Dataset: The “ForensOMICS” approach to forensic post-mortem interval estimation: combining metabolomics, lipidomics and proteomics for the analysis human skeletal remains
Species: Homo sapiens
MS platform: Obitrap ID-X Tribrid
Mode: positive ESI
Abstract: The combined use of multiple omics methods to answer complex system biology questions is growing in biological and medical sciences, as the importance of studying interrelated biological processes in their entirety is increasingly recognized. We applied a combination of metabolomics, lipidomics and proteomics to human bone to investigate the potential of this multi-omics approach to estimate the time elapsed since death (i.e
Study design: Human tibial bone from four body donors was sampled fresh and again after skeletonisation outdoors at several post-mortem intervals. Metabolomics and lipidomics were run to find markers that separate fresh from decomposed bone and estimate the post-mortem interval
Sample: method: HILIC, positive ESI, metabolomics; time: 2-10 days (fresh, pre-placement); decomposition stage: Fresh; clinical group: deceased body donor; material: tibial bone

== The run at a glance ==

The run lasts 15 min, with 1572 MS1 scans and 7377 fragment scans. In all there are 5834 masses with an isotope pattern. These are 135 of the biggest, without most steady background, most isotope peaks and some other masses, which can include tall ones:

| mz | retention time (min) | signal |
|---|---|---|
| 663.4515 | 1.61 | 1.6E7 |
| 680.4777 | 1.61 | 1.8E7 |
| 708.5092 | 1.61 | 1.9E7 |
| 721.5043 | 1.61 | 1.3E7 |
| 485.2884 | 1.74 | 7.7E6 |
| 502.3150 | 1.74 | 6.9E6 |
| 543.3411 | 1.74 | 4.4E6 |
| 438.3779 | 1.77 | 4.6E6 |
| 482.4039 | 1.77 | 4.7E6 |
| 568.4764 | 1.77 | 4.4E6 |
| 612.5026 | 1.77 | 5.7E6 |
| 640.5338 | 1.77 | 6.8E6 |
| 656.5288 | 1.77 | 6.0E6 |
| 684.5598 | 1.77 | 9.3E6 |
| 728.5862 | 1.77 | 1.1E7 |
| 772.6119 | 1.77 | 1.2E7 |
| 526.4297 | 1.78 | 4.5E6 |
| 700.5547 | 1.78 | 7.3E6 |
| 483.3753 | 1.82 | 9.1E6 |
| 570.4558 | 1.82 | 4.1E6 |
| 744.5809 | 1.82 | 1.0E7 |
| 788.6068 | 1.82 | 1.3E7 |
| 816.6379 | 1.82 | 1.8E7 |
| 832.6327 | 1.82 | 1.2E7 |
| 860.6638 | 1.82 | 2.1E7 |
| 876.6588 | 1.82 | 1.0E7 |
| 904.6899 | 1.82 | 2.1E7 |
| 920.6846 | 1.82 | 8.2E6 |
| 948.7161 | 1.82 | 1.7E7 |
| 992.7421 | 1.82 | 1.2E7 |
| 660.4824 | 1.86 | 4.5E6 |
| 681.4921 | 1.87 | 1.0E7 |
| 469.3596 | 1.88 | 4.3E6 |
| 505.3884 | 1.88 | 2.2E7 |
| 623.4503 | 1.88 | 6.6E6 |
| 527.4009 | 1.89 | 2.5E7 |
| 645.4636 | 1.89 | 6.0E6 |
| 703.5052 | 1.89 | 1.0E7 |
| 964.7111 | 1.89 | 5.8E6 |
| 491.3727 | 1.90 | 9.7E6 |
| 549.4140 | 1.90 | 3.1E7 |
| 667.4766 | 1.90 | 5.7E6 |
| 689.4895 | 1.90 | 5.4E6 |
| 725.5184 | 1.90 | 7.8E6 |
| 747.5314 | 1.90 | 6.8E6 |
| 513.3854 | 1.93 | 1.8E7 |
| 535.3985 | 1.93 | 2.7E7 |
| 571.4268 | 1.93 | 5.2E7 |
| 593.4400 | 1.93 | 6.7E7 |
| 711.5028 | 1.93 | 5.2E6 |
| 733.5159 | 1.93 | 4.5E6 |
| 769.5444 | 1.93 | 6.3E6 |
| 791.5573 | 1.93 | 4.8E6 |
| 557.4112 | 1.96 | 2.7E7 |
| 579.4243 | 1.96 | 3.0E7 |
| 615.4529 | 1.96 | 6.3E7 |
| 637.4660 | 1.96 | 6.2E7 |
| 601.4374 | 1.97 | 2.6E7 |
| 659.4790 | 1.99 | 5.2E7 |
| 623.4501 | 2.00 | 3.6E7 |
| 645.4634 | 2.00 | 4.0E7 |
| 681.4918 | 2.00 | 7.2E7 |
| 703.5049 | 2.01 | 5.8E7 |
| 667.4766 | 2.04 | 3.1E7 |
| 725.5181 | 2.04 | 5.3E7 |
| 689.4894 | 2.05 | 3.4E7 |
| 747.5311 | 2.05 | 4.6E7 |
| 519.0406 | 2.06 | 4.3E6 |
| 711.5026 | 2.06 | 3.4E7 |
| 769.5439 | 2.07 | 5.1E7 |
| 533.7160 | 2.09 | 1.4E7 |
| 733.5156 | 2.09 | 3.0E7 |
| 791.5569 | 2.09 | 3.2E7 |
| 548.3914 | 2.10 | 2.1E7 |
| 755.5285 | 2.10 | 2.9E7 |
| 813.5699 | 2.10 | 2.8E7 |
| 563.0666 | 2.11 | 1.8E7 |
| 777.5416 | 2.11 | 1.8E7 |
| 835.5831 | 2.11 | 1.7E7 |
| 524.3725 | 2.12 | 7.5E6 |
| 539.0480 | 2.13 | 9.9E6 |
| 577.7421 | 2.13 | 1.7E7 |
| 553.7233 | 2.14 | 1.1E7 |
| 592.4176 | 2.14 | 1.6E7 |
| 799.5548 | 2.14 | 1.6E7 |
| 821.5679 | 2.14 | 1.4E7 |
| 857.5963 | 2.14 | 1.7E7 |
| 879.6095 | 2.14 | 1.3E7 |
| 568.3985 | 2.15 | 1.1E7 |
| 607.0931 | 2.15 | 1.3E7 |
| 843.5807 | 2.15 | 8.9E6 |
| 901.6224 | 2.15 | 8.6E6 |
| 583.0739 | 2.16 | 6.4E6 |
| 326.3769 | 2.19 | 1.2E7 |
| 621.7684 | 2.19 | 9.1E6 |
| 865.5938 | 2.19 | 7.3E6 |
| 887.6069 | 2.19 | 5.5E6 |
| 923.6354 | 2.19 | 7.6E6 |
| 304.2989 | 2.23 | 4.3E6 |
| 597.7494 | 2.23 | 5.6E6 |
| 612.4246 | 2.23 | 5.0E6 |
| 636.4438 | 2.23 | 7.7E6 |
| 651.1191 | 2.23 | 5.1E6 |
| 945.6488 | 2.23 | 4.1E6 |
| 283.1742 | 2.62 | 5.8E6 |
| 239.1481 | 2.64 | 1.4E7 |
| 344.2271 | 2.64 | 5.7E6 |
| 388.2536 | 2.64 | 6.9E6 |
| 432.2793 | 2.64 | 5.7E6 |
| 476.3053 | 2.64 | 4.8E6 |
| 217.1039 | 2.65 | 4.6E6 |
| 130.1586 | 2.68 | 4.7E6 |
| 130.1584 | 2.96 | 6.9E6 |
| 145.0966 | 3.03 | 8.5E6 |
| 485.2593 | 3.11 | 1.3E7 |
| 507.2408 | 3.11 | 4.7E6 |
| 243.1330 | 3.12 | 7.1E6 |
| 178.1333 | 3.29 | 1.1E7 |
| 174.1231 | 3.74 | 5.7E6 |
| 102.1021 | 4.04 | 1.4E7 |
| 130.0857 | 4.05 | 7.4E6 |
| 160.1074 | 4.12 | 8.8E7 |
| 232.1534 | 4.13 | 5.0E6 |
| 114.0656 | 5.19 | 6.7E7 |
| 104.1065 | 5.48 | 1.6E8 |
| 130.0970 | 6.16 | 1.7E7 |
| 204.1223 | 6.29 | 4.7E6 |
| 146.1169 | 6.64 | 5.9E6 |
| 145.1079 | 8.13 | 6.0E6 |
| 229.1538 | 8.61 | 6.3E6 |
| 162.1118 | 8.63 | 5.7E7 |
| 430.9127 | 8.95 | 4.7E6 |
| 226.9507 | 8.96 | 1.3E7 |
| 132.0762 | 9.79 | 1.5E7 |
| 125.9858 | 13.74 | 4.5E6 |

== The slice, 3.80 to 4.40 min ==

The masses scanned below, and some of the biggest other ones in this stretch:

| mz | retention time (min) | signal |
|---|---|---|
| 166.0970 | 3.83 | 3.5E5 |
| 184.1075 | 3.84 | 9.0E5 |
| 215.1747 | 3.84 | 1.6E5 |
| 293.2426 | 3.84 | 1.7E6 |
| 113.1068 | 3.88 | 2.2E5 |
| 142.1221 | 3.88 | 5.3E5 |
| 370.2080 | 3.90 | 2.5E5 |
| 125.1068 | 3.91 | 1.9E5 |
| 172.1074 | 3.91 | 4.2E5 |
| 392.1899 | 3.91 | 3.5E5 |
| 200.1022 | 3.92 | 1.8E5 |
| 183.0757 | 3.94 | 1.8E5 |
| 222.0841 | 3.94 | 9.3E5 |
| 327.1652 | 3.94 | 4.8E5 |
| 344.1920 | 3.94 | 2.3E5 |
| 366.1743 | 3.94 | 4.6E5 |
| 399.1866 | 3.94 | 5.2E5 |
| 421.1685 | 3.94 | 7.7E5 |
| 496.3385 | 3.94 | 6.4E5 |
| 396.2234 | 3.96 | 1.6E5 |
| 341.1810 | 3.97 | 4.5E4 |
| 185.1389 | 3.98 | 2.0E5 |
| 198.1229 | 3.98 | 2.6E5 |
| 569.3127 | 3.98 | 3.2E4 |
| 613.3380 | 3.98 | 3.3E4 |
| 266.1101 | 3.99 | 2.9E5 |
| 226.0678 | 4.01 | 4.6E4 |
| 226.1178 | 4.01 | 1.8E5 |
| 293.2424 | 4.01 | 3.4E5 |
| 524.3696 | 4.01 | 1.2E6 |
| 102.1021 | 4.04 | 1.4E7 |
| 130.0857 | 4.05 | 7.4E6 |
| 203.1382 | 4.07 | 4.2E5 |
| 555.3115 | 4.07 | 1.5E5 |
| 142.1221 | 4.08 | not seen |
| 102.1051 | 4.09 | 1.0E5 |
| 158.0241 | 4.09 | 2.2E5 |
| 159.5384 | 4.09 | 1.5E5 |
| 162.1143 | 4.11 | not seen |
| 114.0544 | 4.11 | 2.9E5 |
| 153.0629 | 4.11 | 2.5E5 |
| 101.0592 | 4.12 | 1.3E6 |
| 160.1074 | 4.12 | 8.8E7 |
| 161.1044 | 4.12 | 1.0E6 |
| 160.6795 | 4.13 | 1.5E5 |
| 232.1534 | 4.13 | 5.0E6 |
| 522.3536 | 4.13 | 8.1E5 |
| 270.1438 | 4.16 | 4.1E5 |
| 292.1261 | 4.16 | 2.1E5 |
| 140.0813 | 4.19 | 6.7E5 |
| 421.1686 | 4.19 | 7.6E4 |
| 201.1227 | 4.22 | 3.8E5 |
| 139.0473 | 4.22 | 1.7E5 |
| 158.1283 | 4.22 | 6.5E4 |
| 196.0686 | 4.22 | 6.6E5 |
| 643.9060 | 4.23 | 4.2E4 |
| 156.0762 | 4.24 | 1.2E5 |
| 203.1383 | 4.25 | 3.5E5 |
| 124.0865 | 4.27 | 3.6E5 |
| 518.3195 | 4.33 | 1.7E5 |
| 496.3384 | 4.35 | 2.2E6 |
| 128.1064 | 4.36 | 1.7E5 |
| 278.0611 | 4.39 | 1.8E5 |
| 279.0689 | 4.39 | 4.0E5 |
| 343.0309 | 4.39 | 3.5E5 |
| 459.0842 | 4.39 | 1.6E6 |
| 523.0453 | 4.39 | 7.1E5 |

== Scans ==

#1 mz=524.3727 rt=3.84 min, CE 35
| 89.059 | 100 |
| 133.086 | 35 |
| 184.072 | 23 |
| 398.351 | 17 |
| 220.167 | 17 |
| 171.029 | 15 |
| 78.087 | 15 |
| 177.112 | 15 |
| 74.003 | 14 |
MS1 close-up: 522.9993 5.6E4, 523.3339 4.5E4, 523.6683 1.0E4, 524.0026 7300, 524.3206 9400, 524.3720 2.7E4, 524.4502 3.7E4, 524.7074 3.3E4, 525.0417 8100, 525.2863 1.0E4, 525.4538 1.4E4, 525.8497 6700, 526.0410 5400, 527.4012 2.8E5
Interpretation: Unassigned. The spectrum may be mixed.

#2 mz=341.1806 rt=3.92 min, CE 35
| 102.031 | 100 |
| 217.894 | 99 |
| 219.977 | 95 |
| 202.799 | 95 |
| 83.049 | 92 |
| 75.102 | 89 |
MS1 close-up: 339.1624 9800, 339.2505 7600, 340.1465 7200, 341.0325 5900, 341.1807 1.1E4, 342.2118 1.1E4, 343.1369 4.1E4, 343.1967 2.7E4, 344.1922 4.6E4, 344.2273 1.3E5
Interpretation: Best ion formula, uncertain: C15H25N4O5+. Another ion of the same compound would help confirm this. Some main peaks are unassigned, so the spectrum may be mixed.

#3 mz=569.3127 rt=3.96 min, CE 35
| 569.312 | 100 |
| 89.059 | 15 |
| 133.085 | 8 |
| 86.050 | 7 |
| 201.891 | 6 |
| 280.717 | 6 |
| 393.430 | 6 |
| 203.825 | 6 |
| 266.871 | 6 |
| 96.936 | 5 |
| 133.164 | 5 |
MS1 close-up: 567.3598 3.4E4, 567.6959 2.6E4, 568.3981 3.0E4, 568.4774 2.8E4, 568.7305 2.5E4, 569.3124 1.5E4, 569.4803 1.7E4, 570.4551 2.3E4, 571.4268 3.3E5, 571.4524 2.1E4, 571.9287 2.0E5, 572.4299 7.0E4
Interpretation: [M+Na]+ of C24H50O13, probably dodecaethylene glycol, OCCOCCOCCOCCOCCOCCOCCOCCOCCOCCOCCOCCO. The spectrum may be mixed.

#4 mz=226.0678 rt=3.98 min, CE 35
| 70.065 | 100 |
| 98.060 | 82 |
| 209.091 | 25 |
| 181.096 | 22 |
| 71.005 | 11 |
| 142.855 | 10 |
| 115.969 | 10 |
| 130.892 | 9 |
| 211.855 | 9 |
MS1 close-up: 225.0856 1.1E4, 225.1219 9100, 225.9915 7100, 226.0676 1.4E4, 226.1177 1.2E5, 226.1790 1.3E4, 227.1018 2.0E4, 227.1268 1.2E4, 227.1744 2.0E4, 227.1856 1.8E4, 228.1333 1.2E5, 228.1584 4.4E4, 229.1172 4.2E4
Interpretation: No confident match or formula. The spectrum may be mixed.

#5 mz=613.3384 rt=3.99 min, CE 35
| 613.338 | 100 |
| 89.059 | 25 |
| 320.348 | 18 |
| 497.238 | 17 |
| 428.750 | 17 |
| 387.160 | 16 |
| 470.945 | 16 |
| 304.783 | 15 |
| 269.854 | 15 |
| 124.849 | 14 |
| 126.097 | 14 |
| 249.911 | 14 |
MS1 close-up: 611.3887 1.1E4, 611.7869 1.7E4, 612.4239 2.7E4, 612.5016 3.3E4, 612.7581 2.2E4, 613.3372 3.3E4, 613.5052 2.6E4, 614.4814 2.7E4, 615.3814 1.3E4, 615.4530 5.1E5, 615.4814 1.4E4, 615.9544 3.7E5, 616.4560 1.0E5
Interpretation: Best ion formula, uncertain: C26H54NaO14+. This scan alone may not settle the call. The spectrum may be mixed.

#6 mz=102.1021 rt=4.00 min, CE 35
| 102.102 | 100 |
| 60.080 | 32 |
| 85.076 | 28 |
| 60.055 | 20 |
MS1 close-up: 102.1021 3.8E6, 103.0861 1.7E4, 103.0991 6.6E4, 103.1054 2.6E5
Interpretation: Mass differences fit NH3 to 85.076, C3H6 to 60.055. Tentatively 2-propylguanidine, CCCN=C(N)N (C4H11N3, [M+H]+). Confidence 0.53. Likely class: Organonitrogen compounds.
Possible structures for C4H11N3 [M+H]+ (probability): 2-propylguanidine, CCCN=C(N)N, p=0.53 | none of these, p=0.47

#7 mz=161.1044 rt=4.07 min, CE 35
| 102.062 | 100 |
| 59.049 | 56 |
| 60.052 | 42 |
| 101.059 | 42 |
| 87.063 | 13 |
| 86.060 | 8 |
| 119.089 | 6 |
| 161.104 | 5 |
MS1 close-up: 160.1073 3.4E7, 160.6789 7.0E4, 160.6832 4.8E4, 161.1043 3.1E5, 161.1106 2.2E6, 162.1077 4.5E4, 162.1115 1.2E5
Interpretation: Unknown. The spectrum may be mixed.

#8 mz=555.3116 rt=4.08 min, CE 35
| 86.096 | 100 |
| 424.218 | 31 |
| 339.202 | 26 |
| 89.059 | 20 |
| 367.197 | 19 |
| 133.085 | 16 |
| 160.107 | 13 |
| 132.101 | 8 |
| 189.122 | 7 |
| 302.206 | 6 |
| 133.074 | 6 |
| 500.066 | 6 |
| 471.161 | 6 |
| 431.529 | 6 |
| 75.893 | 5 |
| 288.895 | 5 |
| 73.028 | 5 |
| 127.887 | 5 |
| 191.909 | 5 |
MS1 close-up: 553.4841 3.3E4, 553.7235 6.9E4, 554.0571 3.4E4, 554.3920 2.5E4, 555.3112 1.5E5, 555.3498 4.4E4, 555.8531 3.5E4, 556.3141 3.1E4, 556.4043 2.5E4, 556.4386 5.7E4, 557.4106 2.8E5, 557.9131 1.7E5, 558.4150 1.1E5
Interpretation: Best ion formula, uncertain: C25H43N6O8+. Another ion of the same compound would help confirm this. Confidence 0.86.

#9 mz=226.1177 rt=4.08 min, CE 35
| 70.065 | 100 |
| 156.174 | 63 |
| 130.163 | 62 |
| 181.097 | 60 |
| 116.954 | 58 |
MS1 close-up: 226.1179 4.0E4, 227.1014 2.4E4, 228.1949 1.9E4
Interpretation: Mass differences fit CH3NO to 181.097. Ion formula C10H16N3O3+; adduct and structure open. This scan alone may not settle the call. Some main peaks are unassigned, so the spectrum may be mixed.

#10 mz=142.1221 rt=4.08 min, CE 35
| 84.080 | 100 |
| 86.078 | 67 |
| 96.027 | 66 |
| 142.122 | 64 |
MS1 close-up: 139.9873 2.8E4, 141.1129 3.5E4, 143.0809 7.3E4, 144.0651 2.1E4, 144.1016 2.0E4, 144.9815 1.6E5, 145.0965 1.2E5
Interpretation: Ion formula C8H16NO+; adduct and structure open. Possibly formed in the source.

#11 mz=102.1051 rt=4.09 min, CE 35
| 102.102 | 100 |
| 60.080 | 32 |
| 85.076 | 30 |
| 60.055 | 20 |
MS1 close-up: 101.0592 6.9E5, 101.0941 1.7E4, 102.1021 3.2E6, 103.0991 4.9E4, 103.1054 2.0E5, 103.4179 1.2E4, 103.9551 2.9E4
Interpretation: Not annotated. The spectrum may be mixed.

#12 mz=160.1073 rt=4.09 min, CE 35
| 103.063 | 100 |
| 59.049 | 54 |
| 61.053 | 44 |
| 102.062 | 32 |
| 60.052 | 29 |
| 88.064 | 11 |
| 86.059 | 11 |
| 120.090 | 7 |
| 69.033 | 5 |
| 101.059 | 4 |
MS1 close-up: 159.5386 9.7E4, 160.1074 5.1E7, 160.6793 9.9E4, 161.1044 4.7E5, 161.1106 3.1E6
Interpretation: Likely formula C6H13N3O2 ([M+H]+, ion C6H14N3O2+).

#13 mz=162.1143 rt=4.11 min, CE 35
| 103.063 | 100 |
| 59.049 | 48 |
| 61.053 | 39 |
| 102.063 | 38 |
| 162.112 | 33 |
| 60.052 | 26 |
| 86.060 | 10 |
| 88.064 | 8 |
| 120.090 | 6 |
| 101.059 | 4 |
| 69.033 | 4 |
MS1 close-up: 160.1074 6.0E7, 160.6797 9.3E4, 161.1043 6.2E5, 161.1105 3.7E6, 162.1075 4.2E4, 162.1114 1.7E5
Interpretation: Ion formula C6H14N3O2+; adduct and structure open. What was isolated is the M+2 isotope of that ion.

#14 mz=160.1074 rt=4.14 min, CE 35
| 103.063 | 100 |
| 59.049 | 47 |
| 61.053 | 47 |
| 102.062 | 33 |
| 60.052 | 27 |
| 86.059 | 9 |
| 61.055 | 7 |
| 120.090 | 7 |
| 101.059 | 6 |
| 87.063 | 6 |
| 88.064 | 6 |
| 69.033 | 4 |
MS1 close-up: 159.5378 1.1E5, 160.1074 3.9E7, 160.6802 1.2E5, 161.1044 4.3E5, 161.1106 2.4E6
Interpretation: Likely formula C6H13N3O2 ([M+H]+, ion C6H14N3O2+).

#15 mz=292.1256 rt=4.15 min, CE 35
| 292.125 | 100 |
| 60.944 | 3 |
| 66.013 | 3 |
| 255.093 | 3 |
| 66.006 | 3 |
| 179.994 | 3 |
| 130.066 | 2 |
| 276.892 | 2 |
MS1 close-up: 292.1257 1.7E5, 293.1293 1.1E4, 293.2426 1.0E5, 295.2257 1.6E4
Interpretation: Ion formula C12H19N3NaO4+; adduct and structure open. This scan alone may not settle the call.

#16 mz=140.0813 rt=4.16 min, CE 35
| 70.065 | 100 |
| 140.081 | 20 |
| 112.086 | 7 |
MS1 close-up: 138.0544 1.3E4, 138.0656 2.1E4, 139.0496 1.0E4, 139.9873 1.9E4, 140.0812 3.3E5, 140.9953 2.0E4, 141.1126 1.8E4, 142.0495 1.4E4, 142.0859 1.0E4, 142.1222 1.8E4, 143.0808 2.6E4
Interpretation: Likely formula C6H9N3O ([M+H]+, ion C6H10N3O+). Confidence 0.71.

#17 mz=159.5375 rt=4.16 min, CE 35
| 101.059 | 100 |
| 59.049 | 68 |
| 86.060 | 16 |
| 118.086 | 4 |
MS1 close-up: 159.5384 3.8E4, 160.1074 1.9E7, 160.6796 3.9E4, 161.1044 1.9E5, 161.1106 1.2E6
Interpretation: Not annotated. The spectrum may be mixed.

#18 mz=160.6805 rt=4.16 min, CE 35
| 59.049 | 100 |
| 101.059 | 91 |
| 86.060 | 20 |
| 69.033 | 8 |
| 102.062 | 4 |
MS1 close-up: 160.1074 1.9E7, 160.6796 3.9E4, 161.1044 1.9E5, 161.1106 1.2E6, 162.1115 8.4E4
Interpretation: No annotation. The spectrum may be mixed.

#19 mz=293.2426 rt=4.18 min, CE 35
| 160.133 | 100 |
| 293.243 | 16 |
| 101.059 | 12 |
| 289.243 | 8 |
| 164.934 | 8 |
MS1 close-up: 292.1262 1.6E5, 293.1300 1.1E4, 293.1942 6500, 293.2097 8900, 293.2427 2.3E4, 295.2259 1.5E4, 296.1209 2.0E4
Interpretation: Tentatively Edetol, CC(O)CN(CCN(CC(C)O)CC(C)O)CC(C)O (C14H32N2O4, [M+H]+). Confidence 0.69. Likely class: Organonitrogen compounds. The spectrum may be mixed.
Possible structures for C14H32N2O4 [M+H]+ (probability): Edetol, CC(O)CN(CCN(CC(C)O)CC(C)O)CC(C)O, p=0.69 | OCCCN(CCCO)CCN(CCCO)CCCO, p=0.17 | none of these, p=0.14

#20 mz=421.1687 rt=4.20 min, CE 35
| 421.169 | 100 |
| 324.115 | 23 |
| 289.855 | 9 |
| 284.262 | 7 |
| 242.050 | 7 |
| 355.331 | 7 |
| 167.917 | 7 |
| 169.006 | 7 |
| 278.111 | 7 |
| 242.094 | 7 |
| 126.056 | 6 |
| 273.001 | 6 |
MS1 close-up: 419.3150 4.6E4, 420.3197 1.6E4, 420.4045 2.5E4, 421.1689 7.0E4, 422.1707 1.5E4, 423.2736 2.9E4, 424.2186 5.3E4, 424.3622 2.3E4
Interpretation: Best ion formula, uncertain: C17H26N4NaO7+. Another ion of the same compound would help confirm this.

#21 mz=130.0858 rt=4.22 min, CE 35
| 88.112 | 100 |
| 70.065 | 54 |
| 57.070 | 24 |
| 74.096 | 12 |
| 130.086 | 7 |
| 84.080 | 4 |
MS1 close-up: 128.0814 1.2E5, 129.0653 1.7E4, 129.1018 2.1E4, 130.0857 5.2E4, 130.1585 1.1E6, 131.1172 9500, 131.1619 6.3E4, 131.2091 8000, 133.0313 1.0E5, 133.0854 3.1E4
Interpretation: Mass differences fit C2H4O2 to 70.065. Likely formula C6H11NO2 ([M+H]+, ion C6H12NO2+). The spectrum may be mixed.

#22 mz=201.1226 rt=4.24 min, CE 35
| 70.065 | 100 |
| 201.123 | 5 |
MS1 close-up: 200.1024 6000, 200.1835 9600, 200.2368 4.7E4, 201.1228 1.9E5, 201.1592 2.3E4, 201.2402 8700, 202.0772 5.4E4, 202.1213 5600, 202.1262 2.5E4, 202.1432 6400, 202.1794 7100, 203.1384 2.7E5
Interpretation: Best ion formula, uncertain: C9H17N2O3+. Confidence 0.81.

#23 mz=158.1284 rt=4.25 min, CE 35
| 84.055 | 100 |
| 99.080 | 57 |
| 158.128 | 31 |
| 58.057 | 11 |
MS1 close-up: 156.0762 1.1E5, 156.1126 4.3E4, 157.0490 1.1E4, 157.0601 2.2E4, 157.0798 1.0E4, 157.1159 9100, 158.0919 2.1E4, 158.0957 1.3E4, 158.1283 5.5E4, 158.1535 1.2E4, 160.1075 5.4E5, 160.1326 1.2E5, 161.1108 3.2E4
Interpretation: Best ion formula, uncertain: C7H16N3O+. Confidence 0.89.
Possible structures for C7H15N3O [M+H]+ (probability): 5-methyl-N-propoxy-4,5-dihydro-1H-imidazol-2-amine, CCCONC1=NCC(C)N1, p=0.37 | 2-(5,5-dimethyloxolan-3-yl)guanidine, CC1(C)CC(N=C(N)N)CO1, p=0.08 | N-(2-methylpropoxy)-4,5-dihydro-1H-imidazol-2-amine, CC(C)CONC1=NCCN1, p=0.05 | none of these, p=0.50

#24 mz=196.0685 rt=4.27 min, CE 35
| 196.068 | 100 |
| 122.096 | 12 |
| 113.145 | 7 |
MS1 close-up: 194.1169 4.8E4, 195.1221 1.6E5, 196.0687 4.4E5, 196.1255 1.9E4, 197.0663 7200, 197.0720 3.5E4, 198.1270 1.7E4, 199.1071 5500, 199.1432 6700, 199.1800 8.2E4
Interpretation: Best ion formula, uncertain: C6H11N3NaO3+. Another ion of the same compound would help confirm this.

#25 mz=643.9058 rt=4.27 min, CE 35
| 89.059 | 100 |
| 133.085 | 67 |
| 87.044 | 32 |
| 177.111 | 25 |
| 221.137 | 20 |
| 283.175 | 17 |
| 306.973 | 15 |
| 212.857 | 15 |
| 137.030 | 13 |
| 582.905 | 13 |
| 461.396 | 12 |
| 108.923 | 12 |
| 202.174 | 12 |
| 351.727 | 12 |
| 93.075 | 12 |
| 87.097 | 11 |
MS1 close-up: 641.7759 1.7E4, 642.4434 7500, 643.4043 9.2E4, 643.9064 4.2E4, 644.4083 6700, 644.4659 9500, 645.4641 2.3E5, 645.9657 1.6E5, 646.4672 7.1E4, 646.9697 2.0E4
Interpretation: Not annotated. The spectrum may be mixed.

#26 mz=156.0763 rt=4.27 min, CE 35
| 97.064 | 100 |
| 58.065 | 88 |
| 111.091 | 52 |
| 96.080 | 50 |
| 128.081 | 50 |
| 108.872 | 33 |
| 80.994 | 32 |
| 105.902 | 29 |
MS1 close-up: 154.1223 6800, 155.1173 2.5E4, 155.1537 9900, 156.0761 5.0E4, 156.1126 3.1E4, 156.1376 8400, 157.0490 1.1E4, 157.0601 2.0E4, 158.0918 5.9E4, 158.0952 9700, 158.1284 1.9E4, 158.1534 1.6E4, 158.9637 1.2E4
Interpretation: Mass differences fit CO to 128.081. Ion formula C6H10N3O2+; adduct and structure open.

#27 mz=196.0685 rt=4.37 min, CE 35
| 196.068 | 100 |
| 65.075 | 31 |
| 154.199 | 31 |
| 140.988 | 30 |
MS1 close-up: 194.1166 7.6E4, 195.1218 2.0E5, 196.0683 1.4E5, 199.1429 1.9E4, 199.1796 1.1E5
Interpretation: Best ion formula, uncertain: C6H11N3NaO3+. Another ion of the same compound would help confirm this.

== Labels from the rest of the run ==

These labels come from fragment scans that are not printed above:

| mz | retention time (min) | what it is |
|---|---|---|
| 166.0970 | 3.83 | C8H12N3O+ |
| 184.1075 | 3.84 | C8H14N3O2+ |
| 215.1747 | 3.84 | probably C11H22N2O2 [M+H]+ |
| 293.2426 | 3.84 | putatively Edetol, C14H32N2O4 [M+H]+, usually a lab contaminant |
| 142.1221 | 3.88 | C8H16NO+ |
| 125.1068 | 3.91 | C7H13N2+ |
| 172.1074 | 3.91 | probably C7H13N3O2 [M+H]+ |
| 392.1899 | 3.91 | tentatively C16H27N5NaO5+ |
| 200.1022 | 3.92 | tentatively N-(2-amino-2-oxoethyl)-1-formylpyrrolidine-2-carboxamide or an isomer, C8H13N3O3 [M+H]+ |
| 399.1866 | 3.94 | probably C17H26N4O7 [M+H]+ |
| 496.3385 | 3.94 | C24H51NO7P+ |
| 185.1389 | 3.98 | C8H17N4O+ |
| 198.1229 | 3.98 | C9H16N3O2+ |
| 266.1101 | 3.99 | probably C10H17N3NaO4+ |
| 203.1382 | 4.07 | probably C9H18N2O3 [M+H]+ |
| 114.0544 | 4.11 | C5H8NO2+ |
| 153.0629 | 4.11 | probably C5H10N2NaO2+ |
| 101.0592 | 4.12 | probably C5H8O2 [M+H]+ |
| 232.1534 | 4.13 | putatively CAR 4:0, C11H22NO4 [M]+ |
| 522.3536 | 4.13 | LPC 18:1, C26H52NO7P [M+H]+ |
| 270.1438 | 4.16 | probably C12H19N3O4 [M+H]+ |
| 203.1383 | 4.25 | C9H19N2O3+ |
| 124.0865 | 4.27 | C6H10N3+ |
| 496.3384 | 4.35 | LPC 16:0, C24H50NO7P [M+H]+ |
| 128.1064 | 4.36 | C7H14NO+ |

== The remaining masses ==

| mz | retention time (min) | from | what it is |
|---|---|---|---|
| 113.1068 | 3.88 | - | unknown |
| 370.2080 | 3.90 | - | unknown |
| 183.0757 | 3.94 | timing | probably [M+H-NH3]+ of the molecule that gives 200.1022 (C8H13N3O3) |
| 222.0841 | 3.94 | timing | probably [M+Na]+ of the molecule that gives 200.1022 (C8H13N3O3) |
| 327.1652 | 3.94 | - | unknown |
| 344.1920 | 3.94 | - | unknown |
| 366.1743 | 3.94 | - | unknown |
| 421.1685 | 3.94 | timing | probably [M+Na]+ of the molecule that gives 399.1866 (C17H26N4O7) |
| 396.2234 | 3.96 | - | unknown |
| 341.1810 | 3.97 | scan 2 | tentatively C15H25N4O5+ (the spectrum may be mixed) |
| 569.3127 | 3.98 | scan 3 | likely dodecaethylene glycol, C24H50O13 [M+Na]+ (the spectrum may be mixed), usually a lab contaminant |
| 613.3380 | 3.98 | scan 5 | tentatively C26H54NaO14+ (the spectrum may be mixed) |
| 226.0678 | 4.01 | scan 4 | unknown |
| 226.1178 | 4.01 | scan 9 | probably C10H16N3O3+ (the spectrum may be mixed) |
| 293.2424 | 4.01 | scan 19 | tentatively Edetol, C14H32N2O4 [M+H]+ (the spectrum may be mixed), usually a lab contaminant |
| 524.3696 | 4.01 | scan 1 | unknown |
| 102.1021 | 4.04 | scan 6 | tentatively 2-propylguanidine, C4H11N3 [M+H]+ |
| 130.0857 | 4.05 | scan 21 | probably C6H11NO2 [M+H]+ (the spectrum may be mixed) |
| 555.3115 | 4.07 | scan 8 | tentatively C25H43N6O8+ |
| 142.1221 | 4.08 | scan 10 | probably C8H16NO+ (not in the survey scan, so doubtful) |
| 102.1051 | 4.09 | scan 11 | unknown |
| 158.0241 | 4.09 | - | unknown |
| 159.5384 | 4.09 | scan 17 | unknown |
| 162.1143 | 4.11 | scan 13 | perhaps an isotope peak of C6H14N3O2+ (not in the survey scan, so doubtful) |
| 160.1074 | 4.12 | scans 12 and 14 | probably C6H13N3O2 [M+H]+ |
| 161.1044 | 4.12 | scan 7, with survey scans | probably an isotope peak of 160.1074 |
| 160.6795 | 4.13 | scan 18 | unknown |
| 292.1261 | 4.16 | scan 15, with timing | probably [M+Na]+ of the molecule that gives 270.1438 (C12H19N3O4) |
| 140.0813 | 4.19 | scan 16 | probably C6H9N3O [M+H]+ |
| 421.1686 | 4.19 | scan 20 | tentatively C17H26N4NaO7+ |
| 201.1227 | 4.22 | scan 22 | tentatively C9H17N2O3+ |
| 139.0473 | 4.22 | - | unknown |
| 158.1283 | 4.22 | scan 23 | tentatively C7H16N3O+ |
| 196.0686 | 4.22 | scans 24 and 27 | tentatively C6H11N3NaO3+ |
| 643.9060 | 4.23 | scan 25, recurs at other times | unknown (perhaps background, or a peak's tail) |
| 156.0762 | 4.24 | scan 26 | probably C6H10N3O2+ |
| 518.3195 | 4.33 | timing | probably [M+Na]+ of the molecule that gives 496.3384 (LPC 16:0) |
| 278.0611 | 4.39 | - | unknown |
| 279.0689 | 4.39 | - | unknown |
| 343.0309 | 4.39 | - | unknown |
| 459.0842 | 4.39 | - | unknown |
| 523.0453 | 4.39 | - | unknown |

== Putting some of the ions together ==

- At 3.92 min, 3 masses probably come from one molecule, tentatively N-(2-amino-2-oxoethyl)-1-formylpyrrolidine-2-carboxamide or an isomer (C8H13N3O3): 200.1022 [M+H]+, 222.0841 [M+Na]+ and 183.0757 [M+H-NH3]+.
- At 3.94 min, 2 masses probably come from one molecule, C17H26N4O7: 399.1866 [M+H]+ and 421.1685 [M+Na]+.
- At 4.16 min, 2 masses probably come from one molecule, C12H19N3O4: 270.1438 [M+H]+ and 292.1261 [M+Na]+.
- At 4.35 min, 2 masses probably come from one molecule, LPC 16:0 (C24H50NO7P): 496.3384 [M+H]+ and 518.3195 [M+Na]+.